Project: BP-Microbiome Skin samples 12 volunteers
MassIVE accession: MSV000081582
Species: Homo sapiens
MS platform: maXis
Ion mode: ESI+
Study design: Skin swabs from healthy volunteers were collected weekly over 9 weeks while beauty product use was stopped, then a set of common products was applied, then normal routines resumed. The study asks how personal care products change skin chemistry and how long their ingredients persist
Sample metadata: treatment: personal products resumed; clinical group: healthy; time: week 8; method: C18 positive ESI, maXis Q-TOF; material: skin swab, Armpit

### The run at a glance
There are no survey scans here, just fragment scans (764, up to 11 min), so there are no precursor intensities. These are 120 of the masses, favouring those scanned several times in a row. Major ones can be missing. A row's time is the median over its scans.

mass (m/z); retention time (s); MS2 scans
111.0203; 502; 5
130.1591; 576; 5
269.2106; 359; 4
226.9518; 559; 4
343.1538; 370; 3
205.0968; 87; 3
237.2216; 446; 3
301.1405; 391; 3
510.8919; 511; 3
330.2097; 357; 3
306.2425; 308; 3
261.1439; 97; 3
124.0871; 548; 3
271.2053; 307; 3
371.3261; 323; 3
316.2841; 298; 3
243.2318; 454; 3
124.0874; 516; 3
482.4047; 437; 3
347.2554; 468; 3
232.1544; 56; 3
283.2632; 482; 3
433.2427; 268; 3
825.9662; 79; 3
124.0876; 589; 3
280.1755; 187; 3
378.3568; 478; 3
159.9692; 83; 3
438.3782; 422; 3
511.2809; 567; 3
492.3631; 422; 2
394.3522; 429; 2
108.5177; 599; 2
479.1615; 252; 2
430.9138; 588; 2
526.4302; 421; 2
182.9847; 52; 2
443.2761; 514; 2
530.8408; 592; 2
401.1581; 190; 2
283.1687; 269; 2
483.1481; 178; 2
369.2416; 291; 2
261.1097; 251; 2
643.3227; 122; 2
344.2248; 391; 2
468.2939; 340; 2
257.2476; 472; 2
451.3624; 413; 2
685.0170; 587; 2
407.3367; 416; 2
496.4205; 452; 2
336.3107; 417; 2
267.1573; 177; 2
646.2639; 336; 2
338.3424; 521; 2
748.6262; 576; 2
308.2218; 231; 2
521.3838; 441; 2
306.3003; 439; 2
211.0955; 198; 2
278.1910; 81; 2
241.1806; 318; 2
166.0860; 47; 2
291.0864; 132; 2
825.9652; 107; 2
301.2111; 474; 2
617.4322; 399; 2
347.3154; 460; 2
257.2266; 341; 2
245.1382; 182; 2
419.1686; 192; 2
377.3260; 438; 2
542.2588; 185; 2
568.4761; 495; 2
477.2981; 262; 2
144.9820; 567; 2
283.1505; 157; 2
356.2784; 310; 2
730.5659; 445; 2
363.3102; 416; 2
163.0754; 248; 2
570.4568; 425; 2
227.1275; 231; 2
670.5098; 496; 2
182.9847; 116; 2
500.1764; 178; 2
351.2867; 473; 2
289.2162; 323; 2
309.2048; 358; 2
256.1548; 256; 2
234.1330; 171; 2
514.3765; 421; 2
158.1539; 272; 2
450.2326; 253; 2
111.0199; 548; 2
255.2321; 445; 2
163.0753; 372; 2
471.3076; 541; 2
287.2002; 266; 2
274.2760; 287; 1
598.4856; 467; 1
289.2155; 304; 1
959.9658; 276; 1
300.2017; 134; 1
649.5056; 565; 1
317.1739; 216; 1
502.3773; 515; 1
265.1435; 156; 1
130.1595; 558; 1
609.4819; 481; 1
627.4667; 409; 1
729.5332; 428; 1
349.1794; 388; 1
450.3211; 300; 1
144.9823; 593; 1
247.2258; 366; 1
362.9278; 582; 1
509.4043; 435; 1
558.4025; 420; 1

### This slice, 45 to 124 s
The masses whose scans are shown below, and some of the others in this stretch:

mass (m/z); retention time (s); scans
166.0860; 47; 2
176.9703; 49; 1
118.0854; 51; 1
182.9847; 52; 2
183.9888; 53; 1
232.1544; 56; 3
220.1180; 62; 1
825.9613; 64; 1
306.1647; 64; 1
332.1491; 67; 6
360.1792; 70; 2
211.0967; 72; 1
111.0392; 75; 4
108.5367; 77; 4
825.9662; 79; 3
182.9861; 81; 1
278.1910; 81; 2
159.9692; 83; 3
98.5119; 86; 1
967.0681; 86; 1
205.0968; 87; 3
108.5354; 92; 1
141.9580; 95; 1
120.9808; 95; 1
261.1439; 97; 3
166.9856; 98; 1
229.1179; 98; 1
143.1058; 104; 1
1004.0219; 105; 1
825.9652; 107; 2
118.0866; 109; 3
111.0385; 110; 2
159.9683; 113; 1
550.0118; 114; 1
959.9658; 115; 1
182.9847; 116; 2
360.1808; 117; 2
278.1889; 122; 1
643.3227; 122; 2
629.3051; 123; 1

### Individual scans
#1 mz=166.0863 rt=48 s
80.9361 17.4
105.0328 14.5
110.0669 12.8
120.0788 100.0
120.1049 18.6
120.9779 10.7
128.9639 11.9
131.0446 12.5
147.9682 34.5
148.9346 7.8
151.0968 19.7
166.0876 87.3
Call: Tentative composition C9H12NO2+.

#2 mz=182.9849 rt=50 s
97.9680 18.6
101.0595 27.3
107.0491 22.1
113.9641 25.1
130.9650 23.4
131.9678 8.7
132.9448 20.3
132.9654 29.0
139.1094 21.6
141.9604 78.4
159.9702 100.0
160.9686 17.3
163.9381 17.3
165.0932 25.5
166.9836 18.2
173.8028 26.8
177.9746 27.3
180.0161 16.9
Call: Reads as inorganic or metal-containing ion. A better scan would help confirm this.

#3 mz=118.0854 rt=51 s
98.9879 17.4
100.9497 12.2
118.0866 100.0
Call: Tentative composition C5H12NO2+. A better scan would help confirm this.

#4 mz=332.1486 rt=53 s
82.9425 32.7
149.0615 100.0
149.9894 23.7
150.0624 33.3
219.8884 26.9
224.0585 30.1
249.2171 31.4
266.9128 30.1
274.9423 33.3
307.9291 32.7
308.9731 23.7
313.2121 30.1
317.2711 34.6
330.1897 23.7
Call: The ion is C18H22NO5+. A better scan would help confirm this. Much of the strong signal is not assigned to this ion.

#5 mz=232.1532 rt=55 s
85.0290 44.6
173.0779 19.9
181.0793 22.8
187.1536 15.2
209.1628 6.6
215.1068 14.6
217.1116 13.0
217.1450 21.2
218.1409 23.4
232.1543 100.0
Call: Tentative composition C11H22NO4+.

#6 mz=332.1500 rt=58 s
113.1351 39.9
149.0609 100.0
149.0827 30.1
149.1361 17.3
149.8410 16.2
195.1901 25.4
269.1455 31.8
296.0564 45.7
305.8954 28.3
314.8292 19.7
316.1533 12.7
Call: Tentative composition C18H22NO5+. A better scan would help confirm this. Much of the strong signal is not assigned to this ion.

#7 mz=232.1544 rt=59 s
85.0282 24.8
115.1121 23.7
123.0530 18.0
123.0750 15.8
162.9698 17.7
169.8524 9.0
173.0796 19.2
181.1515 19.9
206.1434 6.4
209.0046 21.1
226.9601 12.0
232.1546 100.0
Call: Tentative composition C11H22NO4+.

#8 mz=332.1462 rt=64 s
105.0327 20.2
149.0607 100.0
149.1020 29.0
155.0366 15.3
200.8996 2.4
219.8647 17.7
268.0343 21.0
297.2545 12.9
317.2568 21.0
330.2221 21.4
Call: Likely Diethylene glycol dibenzoate, O=C(OCCOCCOC(=O)c1ccccc1)c1ccccc1 (C18H18O5, [M+NH4]+). A better scan would help confirm this.
Ranked candidates for C18H18O5 [M+NH4]+: 0.71 Diethylene glycol dibenzoate, O=C(OCCOCCOC(=O)c1ccccc1)c1ccccc1; 0.29 not listed
Assigned peaks: 149.0607 C9H9O2+ (*CCOC(=O)c1ccccc1); 105.0327 C7H5O+ benzoyl

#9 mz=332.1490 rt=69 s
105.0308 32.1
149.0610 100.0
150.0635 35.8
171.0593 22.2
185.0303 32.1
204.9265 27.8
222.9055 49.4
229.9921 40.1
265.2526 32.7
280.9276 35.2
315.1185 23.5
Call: Tentative composition C18H22NO5+. A better scan would help confirm this. Much of the strong signal is not assigned to this ion.

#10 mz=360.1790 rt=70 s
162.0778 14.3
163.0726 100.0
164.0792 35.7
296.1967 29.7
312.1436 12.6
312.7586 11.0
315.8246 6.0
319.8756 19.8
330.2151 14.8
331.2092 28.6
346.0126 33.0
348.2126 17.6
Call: Tentative composition C20H26NO5+. A better scan would help confirm this. Much of the strong signal is not assigned to this ion.

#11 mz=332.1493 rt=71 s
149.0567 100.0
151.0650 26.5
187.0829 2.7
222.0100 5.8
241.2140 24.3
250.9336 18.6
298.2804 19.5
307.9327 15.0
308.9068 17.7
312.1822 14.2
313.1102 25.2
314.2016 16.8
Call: Tentative composition C18H22NO5+. A better scan would help confirm this. Much of the strong signal is not assigned to this ion.

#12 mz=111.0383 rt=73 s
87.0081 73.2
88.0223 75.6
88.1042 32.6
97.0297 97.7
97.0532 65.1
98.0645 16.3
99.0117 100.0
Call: Not annotated.

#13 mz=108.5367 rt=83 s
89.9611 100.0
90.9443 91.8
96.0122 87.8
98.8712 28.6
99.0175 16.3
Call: Reads as inorganic or metal-containing ion. A better scan would help confirm this.

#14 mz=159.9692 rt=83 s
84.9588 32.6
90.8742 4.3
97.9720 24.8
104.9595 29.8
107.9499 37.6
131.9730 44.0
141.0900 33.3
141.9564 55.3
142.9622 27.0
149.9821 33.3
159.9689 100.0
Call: Tentative composition C4H2NO4S+. A better scan would help confirm this.

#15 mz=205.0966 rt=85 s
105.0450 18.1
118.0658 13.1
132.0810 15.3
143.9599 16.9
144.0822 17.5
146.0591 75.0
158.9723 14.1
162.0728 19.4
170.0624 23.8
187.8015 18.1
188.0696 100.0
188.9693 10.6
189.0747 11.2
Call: Likely Tryptophan, NC(Cc1c[nH]c2ccccc12)C(=O)O (C11H12N2O2, [M+H]+). Class: Indoles and derivatives. A better scan would help confirm this.
Ranked candidates for C11H12N2O2 [M+H]+: 0.87 Tryptophan, NC(Cc1c[nH]c2ccccc12)C(=O)O; 0.13 not listed
Assigned peaks: 188.0696 C11H10NO2+ (NH3 lost); 146.0591 C9H8NO+ (C2H5NO lost); 132.0810 C9H10N+ (*Cc1c[nH]c2ccccc12); 118.0658 C8H8N+ (*c1c[nH]c2ccccc12); 105.0450 C6H5N2+

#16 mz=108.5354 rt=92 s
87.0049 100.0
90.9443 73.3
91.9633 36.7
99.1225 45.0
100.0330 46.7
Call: Reads as inorganic or metal-containing ion. A better scan would help confirm this.

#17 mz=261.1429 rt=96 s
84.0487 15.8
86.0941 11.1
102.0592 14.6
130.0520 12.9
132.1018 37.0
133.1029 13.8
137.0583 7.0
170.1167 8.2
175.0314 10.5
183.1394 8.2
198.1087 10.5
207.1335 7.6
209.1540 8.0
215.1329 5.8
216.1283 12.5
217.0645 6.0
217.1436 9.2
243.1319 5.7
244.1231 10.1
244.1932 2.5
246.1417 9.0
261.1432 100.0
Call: The ion is C11H21N2O5+. A better scan would help confirm this.

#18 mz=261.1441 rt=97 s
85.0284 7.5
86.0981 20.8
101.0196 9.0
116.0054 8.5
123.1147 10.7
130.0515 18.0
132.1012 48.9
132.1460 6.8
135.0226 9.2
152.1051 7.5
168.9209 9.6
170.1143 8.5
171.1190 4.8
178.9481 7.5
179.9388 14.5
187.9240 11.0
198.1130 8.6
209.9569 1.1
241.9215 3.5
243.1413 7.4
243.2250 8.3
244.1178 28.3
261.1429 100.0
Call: [M+H]+ of C11H20N2O5; a weak lead is gamma-Glutamylleucine, CC(C)CC(NC(=O)CCC(N)C(=O)O)C(=O)O or something close to it.

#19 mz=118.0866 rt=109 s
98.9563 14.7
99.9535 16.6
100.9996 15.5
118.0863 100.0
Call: Tentative composition C5H12NO2+.

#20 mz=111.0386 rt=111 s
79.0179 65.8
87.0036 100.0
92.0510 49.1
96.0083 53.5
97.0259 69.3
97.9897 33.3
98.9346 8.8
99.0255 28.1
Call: No confident match or formula.

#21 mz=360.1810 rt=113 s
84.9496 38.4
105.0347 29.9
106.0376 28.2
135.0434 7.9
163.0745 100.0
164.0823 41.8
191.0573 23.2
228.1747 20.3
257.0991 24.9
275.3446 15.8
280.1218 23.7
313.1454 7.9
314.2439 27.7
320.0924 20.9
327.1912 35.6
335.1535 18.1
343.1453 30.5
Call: Tentative composition C20H26NO5+. A better scan would help confirm this. Much of the strong signal is not assigned to this ion.

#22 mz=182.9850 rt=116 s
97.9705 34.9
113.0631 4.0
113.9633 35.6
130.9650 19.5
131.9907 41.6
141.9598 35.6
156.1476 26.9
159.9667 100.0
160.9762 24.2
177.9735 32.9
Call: Reads as inorganic or metal-containing ion.

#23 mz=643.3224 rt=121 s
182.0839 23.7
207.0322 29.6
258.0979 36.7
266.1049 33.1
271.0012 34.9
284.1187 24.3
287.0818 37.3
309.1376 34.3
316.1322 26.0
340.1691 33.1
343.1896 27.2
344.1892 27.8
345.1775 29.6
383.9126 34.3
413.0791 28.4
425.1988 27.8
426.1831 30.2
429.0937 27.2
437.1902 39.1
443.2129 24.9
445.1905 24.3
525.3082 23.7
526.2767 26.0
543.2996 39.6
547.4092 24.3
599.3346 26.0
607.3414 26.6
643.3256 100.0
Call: Neutral losses: HCl to 607.3414, CO2 to 599.3346.

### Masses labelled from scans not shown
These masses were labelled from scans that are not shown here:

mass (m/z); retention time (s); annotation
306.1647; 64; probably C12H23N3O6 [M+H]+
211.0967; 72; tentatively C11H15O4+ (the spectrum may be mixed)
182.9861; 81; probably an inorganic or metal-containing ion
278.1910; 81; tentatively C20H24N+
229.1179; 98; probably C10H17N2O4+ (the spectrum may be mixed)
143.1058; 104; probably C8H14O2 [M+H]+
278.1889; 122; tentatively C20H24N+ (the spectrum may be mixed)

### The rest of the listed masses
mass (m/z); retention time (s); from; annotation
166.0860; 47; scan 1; tentatively C9H12NO2+
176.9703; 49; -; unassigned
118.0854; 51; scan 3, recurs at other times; tentatively C5H12NO2+ (perhaps background, or a peak's tail)
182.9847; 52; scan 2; probably an inorganic or metal-containing ion
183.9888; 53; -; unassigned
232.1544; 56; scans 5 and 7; tentatively C11H22NO4+
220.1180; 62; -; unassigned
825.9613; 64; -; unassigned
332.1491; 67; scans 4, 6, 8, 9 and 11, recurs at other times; likely Diethylene glycol dibenzoate, C18H18O5 [M+NH4]+, usually a lab contaminant (perhaps background, or a peak's tail)
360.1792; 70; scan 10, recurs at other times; tentatively C20H26NO5+ (the spectrum may be mixed) (perhaps background, or a peak's tail)
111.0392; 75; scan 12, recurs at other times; unassigned (perhaps background, or a peak's tail)
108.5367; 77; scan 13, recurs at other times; probably an inorganic or metal-containing ion (perhaps background, or a peak's tail)
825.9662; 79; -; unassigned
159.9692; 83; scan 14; tentatively C4H2NO4S+
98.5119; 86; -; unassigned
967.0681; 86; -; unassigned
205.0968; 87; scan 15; likely Tryptophan, C11H12N2O2 [M+H]+
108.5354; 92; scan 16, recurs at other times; probably an inorganic or metal-containing ion (perhaps background, or a peak's tail)
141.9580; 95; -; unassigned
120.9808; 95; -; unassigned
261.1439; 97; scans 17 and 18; tentatively gamma-Glutamylleucine or an isomer, C11H20N2O5 [M+H]+
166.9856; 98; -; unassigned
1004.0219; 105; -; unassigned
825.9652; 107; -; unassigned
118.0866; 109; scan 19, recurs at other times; tentatively C5H12NO2+ (perhaps background, or a peak's tail)
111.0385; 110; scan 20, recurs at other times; unassigned (perhaps background, or a peak's tail)
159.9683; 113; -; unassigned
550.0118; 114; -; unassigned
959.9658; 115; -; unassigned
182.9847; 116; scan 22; probably an inorganic or metal-containing ion
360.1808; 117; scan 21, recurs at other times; tentatively C20H26NO5+ (the spectrum may be mixed) (perhaps background, or a peak's tail)
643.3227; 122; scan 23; unassigned
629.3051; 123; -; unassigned